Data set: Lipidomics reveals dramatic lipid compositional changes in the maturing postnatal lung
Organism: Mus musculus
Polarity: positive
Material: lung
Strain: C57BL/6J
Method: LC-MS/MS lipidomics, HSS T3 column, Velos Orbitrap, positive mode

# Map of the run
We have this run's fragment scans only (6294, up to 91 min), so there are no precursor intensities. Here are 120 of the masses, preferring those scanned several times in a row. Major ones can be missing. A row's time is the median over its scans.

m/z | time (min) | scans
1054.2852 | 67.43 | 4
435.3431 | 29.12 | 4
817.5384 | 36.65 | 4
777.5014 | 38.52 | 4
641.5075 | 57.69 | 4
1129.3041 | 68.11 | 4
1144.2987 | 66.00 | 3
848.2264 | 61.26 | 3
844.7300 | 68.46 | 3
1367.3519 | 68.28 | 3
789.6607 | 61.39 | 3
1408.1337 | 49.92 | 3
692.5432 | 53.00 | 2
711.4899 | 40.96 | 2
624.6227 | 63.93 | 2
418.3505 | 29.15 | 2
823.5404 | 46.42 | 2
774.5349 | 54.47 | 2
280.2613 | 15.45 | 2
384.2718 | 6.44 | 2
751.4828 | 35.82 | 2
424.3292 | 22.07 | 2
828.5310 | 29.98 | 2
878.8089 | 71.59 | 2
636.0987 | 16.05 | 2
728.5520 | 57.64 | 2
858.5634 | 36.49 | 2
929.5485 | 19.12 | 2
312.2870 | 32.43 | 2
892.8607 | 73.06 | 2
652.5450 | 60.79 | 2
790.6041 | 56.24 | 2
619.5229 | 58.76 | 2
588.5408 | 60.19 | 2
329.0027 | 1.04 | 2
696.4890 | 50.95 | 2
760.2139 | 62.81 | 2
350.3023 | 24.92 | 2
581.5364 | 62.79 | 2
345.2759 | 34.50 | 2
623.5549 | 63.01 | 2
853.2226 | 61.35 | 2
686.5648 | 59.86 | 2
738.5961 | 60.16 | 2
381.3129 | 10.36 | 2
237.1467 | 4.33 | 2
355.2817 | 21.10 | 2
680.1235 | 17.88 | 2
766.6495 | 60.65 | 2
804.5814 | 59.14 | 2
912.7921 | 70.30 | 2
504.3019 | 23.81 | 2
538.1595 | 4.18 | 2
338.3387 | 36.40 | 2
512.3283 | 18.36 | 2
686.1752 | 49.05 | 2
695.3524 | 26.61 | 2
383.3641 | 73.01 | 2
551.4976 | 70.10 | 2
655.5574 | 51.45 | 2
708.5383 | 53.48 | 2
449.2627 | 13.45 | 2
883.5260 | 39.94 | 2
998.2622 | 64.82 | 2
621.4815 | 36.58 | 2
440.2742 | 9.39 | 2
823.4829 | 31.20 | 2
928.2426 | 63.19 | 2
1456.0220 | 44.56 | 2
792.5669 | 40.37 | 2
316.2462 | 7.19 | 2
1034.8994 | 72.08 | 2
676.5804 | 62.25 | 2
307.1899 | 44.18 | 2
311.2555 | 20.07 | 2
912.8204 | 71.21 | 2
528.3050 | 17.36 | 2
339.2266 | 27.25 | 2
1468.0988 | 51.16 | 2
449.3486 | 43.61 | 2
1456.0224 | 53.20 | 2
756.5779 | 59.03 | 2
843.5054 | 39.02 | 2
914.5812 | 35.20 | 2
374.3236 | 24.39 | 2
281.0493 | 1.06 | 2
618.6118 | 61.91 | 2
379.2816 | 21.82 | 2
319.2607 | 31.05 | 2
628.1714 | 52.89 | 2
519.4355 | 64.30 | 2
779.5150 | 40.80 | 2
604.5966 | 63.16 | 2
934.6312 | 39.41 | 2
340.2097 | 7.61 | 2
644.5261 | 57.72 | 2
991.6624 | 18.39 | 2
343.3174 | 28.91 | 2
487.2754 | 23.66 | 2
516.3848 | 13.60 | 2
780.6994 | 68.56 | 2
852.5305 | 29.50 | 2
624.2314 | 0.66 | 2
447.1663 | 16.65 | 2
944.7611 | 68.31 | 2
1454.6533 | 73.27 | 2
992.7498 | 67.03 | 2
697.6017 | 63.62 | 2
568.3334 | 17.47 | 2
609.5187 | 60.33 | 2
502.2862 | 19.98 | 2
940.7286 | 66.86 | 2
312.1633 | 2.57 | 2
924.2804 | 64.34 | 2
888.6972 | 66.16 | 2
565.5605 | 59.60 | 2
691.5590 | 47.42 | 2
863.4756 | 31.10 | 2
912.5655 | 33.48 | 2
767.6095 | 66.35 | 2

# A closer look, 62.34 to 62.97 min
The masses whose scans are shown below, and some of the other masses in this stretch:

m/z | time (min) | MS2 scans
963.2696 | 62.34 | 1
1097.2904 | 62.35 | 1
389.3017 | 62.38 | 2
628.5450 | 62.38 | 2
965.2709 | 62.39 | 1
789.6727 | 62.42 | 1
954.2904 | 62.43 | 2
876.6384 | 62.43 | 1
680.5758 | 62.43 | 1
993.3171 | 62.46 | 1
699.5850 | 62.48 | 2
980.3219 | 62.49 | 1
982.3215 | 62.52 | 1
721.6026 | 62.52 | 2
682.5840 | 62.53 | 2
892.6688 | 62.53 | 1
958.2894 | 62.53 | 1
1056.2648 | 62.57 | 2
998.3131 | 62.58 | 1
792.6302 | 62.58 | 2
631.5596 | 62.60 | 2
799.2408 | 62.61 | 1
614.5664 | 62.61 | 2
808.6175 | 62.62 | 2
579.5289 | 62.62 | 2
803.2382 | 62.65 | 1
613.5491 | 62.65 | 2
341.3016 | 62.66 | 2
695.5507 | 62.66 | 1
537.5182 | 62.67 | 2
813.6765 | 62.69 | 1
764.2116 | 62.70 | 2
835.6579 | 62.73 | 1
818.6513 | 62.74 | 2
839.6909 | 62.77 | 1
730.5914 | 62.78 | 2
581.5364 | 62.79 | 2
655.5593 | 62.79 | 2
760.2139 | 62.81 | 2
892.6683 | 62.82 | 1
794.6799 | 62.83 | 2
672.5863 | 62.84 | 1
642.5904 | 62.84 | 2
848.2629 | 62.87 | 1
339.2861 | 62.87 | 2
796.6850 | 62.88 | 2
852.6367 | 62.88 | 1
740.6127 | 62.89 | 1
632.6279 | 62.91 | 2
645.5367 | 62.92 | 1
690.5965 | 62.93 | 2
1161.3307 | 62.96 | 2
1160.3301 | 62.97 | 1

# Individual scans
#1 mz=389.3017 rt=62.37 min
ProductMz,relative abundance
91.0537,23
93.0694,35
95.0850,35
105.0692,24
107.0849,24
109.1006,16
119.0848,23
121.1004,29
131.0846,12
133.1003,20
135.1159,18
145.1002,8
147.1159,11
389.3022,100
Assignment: The ion is C25H41O3+.
Peaks:
  389.3022 = C25H41O3+ precursor
  147.1159 = C11H15+
  145.1002 = C11H13+
  135.1159 = C10H15+
  133.1003 = C10H13+
  131.0846 = C10H11+
  121.1004 = C9H13+
  119.0848 = C9H11+
  109.1006 = C8H13+
  107.0849 = C8H11+
  105.0692 = C8H9+
  95.0850 = C7H11+
  93.0694 = C7H9+
  91.0537 = C7H7+

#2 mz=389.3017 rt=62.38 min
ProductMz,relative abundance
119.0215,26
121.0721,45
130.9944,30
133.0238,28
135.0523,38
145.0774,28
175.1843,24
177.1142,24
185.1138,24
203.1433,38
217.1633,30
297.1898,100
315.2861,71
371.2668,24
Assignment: The ion is C25H41O3+. This scan alone may not settle the call. Much of the strong signal is not assigned to this ion.

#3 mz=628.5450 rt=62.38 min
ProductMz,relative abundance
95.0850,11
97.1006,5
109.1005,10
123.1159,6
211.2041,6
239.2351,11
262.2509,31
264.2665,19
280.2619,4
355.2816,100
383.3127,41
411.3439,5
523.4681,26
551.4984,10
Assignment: The ion is C37H74NO6+.
Peaks:
  551.4984 = C35H67O4+ loss of C2H7NO2
  523.4681 = C33H63O4+
  411.3439 = C25H47O4+
  383.3127 = C23H43O4+
  355.2816 = C21H39O4+
  280.2619 = C18H34NO+
  264.2665 = C18H34N+
  262.2509 = C18H32N+
  239.2351 = C16H31O+
  211.2041 = C14H27O+
  123.1159 = C9H15+
  109.1005 = C8H13+
  97.1006 = C7H13+
  95.0850 = C7H11+

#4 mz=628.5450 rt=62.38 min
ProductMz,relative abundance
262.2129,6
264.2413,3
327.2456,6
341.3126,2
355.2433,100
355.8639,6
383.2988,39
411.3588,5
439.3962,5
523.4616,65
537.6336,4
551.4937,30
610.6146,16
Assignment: Best ion formula, uncertain: C37H74NO6+. Much of the strong signal is not assigned to this ion.

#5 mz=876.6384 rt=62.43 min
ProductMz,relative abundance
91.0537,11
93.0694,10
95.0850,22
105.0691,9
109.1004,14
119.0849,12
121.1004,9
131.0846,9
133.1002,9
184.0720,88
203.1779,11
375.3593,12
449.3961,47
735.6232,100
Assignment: The ion is C51H91NO8P+. Class: Glycerophospholipids.
Peaks:
  735.6232 = C49H83O4+
  449.3961 = C29H53O3+
  375.3593 = C26H47O+
  203.1779 = C15H23+
  184.0720 = C5H15NO4P+
  133.1002 = C10H13+
  131.0846 = C10H11+
  121.1004 = C9H13+
  119.0849 = C9H11+
  109.1004 = C8H13+
  105.0691 = C8H9+
  95.0850 = C7H11+
  93.0694 = C7H9+
  91.0537 = C7H7+

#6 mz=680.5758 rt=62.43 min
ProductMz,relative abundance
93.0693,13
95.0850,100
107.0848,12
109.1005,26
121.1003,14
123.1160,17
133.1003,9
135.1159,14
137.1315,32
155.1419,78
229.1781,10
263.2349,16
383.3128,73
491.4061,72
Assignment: triacylglycerol; TG 38:2; C41H74O6; [M+NH4]+.
Peaks:
  491.4061 = C31H55O4+
  383.3128 = C23H43O4+
  263.2349 = C18H31O+
  229.1781 = C13H25O3+
  155.1419 = C10H19O+
  137.1315 = C10H17+
  135.1159 = C10H15+
  133.1003 = C10H13+
  123.1160 = C9H15+
  121.1003 = C9H13+
  109.1005 = C8H13+
  107.0848 = C8H11+
  95.0850 = C7H11+
  93.0693 = C7H9+

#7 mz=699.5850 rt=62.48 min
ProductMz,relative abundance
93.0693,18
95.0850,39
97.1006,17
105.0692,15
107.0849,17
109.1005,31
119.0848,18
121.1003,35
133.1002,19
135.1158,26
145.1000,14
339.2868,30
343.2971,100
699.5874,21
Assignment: Ion C45H79O5+, likely [M+H]+ of C45H78O5; structure open. Class: Glycerolipids.
Peaks:
  699.5874 = C45H79O5+ precursor
  343.2971 = C24H39O+
  339.2868 = C21H39O3+
  145.1000 = C11H13+
  135.1158 = C10H15+
  133.1002 = C10H13+
  121.1003 = C9H13+
  119.0848 = C9H11+
  109.1005 = C8H13+
  107.0849 = C8H11+
  105.0692 = C8H9+
  97.1006 = C7H13+
  95.0850 = C7H11+
  93.0693 = C7H9+

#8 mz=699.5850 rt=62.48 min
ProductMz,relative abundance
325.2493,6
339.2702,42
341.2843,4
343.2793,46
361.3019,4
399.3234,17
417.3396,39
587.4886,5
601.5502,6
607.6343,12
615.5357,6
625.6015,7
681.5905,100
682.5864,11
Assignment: Best ion formula, uncertain: C45H79O5+. Much of the strong signal is not assigned to this ion.

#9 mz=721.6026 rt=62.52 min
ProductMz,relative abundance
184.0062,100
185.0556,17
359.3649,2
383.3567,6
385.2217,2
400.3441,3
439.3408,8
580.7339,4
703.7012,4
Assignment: Best ion formula, uncertain: C43H81N2O6+. This ion alone may not settle the call.

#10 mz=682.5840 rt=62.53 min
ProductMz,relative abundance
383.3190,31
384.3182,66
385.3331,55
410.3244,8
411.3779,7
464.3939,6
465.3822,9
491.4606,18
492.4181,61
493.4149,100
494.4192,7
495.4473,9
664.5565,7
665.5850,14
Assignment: Best ion formula, uncertain: C41H78NO6+. What was isolated is the M+2 isotope of that ion.

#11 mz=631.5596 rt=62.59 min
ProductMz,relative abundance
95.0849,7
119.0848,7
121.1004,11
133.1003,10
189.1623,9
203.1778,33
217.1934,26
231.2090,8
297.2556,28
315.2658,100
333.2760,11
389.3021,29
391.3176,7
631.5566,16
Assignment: The ion is C41H75O4+. Class: Glycerolipids.
Peaks:
  631.5566 = C41H75O4+ precursor
  391.3176 = C25H43O3+
  389.3021 = C25H41O3+
  333.2760 = C22H37O2+
  315.2658 = C22H35O+
  297.2556 = C22H33+
  231.2090 = C17H27+
  217.1934 = C16H25+
  203.1778 = C15H23+
  189.1623 = C14H21+
  133.1003 = C10H13+
  121.1004 = C9H13+
  119.0848 = C9H11+
  95.0849 = C7H11+

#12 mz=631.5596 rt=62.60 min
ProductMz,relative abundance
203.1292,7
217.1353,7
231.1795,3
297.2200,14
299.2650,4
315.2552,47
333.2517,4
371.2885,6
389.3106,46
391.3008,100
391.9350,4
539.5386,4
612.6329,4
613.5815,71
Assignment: The ion is C41H75O4+. This scan alone may not settle the call. Much of the strong signal is not assigned to this ion.

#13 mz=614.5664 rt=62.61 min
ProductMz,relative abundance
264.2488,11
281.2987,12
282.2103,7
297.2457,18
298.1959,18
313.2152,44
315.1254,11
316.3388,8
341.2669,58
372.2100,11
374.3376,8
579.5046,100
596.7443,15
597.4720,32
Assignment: Best ion formula, uncertain: C37H76NO5+. Much of the strong signal is not assigned to this ion.

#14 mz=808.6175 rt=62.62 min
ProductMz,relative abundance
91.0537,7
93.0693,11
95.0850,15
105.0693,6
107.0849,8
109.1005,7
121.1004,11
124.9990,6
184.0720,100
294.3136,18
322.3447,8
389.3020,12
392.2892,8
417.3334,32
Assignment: The ion is C47H87NO7P+. Class: Glycerophospholipids.
Peaks:
  417.3334 = C27H45O3+
  392.2892 = C20H43NO4P+
  389.3020 = C25H41O3+
  322.3447 = C22H44N+
  294.3136 = C20H40N+
  184.0720 = C5H15NO4P+
  124.9990 = C2H6O4P+
  121.1004 = C9H13+
  109.1005 = C8H13+
  107.0849 = C8H11+
  105.0693 = C8H9+
  95.0850 = C7H11+
  93.0693 = C7H9+
  91.0537 = C7H7+

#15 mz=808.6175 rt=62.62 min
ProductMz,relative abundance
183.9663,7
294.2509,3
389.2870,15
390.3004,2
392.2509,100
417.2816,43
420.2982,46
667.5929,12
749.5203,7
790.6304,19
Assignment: The ion is C47H87NO7P+. This scan alone may not settle the call.

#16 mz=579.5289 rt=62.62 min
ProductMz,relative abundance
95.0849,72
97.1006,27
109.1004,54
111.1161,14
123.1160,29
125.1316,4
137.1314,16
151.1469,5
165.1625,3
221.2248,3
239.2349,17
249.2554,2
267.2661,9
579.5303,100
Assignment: The ion is C37H71O4+. Class: Glycerolipids.
Peaks:
  579.5303 = C37H71O4+ precursor
  267.2661 = C18H35O+
  239.2349 = C16H31O+
  221.2248 = C16H29+
  165.1625 = C12H21+
  151.1469 = C11H19+
  137.1314 = C10H17+
  125.1316 = C9H17+
  123.1160 = C9H15+
  111.1161 = C8H15+
  109.1004 = C8H13+
  97.1006 = C7H13+
  95.0849 = C7H11+

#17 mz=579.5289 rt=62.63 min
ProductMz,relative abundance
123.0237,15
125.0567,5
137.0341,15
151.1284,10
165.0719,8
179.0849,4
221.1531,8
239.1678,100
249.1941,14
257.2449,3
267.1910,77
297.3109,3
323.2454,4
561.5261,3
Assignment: The ion is C37H71O4+. This scan alone may not settle the call.

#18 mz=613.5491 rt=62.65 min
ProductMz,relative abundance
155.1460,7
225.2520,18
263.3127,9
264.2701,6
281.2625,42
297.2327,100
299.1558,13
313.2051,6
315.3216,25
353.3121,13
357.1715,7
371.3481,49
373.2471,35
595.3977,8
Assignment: Best ion formula, uncertain: C41H73O3+. This ion alone may not settle the call. Much of the strong signal is not assigned to this ion.

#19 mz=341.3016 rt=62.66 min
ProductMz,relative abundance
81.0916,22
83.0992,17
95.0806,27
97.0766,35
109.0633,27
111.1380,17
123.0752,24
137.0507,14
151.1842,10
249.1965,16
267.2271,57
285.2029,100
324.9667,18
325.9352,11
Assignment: The ion is C21H41O3+. This scan alone may not settle the call. Much of the strong signal is not assigned to this ion.

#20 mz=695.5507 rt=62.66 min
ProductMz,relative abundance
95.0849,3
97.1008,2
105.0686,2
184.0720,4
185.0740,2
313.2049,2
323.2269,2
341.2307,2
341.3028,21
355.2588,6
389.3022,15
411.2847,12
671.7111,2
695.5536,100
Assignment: Best ion formula, uncertain: C43H76NaO5+.
Peaks:
  695.5536 = C43H76NaO5+ precursor
  411.2847 = C25H40NaO3+
  389.3022 = C25H41O3+
  355.2588 = C22H36NaO2+
  341.3028 = C21H41O3+
  341.2307 = C19H33O5+
  105.0686 = C8H9+
  97.1008 = C7H13+
  95.0849 = C7H11+

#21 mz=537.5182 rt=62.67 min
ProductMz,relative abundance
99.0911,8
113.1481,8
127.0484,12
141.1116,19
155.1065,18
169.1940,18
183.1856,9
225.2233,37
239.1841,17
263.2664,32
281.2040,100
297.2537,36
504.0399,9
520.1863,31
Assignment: Fragments with one fitting formula: 169.1940 C12H25+, 99.0911 C5H11N2+.

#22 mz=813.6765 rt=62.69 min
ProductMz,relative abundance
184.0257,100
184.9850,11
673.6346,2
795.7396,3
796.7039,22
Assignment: The ion is C47H94N2O6P+. This ion alone may not settle the call.

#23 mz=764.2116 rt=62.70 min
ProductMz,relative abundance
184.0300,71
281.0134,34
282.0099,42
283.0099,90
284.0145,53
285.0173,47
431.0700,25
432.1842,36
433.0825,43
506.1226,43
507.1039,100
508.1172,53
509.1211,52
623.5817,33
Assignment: Best ion formula, uncertain: C38H38NO16+.
Peaks:
  509.1211 = C30H21O8+
  508.1172 = C23H24O13+•
  507.1039 = C30H19O8+
  506.1226 = C20H26O15+•
  433.0825 = C16H19NO13+•
  284.0145 = C11H8O9+•

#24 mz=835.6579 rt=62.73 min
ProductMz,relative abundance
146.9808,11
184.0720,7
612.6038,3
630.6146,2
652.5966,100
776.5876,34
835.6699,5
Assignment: [M+Na]+ of SM 42:2;O2, C47H93N2O6P.
Peaks:
  835.6699 = C47H93N2NaO6P+ precursor
  776.5876 = C44H84NNaO6P+ loss of C3H9N
  146.9808 = C2H5NaO4P+

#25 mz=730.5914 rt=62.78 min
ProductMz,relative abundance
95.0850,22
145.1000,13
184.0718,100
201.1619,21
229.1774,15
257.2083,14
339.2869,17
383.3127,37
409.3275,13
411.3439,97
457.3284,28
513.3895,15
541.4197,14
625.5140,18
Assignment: Level 3: TG 42:5 | C45H76O6 | [M+NH4]+.
Peaks:
  625.5140 = C41H69O4+
  541.4197 = C35H57O4+
  513.3895 = C33H53O4+
  457.3284 = C29H45O4+
  411.3439 = C25H47O4+
  409.3275 = C25H45O4+
  383.3127 = C23H43O4+
  339.2869 = C21H39O3+
  229.1774 = C13H25O3+
  201.1619 = C15H21+
  145.1000 = C11H13+
  95.0850 = C7H11+

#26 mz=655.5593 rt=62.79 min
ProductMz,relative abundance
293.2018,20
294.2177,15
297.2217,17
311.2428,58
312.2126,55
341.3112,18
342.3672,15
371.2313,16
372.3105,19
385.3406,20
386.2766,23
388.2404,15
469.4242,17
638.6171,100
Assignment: Best ion formula, uncertain: C43H75O4+. This ion alone may not settle the call. Much of the strong signal is not assigned to this ion.

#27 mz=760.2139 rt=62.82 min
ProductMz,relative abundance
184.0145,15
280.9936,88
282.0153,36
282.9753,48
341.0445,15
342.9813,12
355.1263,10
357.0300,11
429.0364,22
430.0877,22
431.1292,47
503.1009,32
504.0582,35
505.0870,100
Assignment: Likely siloxane background ion. This scan alone may not settle the call.

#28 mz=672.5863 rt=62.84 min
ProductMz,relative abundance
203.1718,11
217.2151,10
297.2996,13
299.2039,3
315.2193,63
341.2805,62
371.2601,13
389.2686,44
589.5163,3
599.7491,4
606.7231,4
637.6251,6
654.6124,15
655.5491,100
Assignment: Best ion formula, uncertain: C43H78NO4+.

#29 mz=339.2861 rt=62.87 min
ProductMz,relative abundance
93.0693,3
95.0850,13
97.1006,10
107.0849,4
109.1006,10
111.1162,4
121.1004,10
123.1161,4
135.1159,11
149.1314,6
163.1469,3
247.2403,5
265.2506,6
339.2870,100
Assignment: The ion is C21H39O3+.
Peaks:
  339.2870 = C21H39O3+ precursor
  265.2506 = C18H33O+ loss of C3H6O2
  247.2403 = C18H31+ loss of C3H8O3
  163.1469 = C12H19+
  149.1314 = C11H17+
  135.1159 = C10H15+
  123.1161 = C9H15+
  121.1004 = C9H13+
  111.1162 = C8H15+
  109.1006 = C8H13+
  107.0849 = C8H11+
  97.1006 = C7H13+
  95.0850 = C7H11+
  93.0693 = C7H9+

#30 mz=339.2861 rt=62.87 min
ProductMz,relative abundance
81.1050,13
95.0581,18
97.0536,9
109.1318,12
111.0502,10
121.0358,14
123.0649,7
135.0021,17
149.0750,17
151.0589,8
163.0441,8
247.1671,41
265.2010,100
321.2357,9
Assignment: The ion is C21H39O3+. This scan alone may not settle the call. Much of the strong signal is not assigned to this ion.

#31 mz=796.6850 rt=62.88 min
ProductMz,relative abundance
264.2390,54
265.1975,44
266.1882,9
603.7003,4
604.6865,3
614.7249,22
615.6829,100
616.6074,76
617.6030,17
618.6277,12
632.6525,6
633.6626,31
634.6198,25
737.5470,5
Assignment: Best ion formula, uncertain: C48H92NO7+. What was isolated is the M+2 isotope of that ion.

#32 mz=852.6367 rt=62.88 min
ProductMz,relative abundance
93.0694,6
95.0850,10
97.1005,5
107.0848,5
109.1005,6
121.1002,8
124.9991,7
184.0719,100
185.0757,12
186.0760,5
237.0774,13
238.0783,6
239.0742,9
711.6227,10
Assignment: Best ion formula, uncertain: C49H91NO8P+.
Peaks:
  711.6227 = C47H83O4+
  237.0774 = C15H11NO2+•
  184.0719 = C5H15NO4P+
  124.9991 = C2H6O4P+
  121.1002 = C9H13+
  109.1005 = C8H13+
  107.0848 = C8H11+
  97.1005 = C7H13+
  95.0850 = C7H11+
  93.0694 = C7H9+

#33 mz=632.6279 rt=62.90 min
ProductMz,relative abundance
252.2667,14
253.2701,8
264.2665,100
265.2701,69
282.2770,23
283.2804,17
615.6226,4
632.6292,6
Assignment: The fragments point to ceramide: Cer 18:1;O2/24:0, C42H83NO3, [M+H-H2O]+.
Peaks:
  632.6292 = C42H82NO2+ precursor
  282.2770 = C18H36NO+
  264.2665 = C18H34N+
  252.2667 = C17H34N+

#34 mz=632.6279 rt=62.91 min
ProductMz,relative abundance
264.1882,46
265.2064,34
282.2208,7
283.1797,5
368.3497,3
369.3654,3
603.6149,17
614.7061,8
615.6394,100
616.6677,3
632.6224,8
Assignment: The ion is C42H82NO2+. This scan alone may not settle the call. Much of the strong signal is not assigned to this ion.

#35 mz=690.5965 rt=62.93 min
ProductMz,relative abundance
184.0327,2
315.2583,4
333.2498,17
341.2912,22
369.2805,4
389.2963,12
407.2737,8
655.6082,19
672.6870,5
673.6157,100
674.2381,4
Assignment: The ion is C43H80NO5+. This scan alone may not settle the call. Much of the strong signal is not assigned to this ion.

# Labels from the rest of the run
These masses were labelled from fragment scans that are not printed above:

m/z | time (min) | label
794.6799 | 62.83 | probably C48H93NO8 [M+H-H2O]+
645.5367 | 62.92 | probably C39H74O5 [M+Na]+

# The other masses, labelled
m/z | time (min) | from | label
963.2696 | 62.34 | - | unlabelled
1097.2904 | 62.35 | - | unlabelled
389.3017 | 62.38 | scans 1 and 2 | C25H41O3+
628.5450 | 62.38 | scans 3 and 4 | C37H74NO6+
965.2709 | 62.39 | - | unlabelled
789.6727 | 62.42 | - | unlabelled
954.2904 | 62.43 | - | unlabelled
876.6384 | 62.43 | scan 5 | C51H91NO8P+
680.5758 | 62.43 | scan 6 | TG 38:2, C41H74O6 [M+NH4]+
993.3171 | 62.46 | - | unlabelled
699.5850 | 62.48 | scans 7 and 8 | probably C45H78O5 [M+H]+
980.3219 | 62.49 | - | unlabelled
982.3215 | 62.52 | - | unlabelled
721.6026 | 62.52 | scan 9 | tentatively C43H81N2O6+
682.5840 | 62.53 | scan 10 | perhaps an isotope peak of C41H78NO6+
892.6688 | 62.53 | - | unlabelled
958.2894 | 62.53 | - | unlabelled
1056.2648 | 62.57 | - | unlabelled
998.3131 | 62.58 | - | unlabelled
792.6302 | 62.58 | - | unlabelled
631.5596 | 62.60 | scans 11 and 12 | C41H75O4+
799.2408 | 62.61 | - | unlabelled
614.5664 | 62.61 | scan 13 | tentatively C37H76NO5+ (the spectrum may be mixed)
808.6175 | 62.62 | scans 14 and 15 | C47H87NO7P+
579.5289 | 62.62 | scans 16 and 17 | C37H71O4+
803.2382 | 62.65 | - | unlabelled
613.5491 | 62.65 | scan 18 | tentatively C41H73O3+ (the spectrum may be mixed)
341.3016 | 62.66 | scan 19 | probably C21H41O3+ (the spectrum may be mixed)
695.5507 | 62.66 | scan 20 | tentatively C43H76NaO5+
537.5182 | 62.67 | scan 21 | unlabelled
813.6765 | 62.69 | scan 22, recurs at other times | probably C47H94N2O6P+ (perhaps background, or a peak's tail)
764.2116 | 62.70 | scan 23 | tentatively C38H38NO16+
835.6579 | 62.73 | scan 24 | SM 42:2;O2, C47H93N2O6P [M+Na]+
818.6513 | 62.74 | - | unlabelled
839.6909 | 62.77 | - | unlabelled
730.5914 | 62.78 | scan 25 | TG 42:5, C45H76O6 [M+NH4]+
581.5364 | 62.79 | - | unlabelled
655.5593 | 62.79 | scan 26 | tentatively C43H75O4+ (the spectrum may be mixed)
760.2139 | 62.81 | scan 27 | probably a siloxane background ion
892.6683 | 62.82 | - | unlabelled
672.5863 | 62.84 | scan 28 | tentatively C43H78NO4+
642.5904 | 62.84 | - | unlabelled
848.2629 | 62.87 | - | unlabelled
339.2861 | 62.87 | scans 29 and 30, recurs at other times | C21H39O3+ (perhaps background, or a peak's tail)
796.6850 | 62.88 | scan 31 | perhaps an isotope peak of C48H92NO7+
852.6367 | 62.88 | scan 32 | tentatively C49H91NO8P+
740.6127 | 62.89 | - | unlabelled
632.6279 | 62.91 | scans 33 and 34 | Cer 18:1;O2/24:0, C42H83NO3 [M+H-H2O]+
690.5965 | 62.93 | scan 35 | probably C43H80NO5+ (the spectrum may be mixed)
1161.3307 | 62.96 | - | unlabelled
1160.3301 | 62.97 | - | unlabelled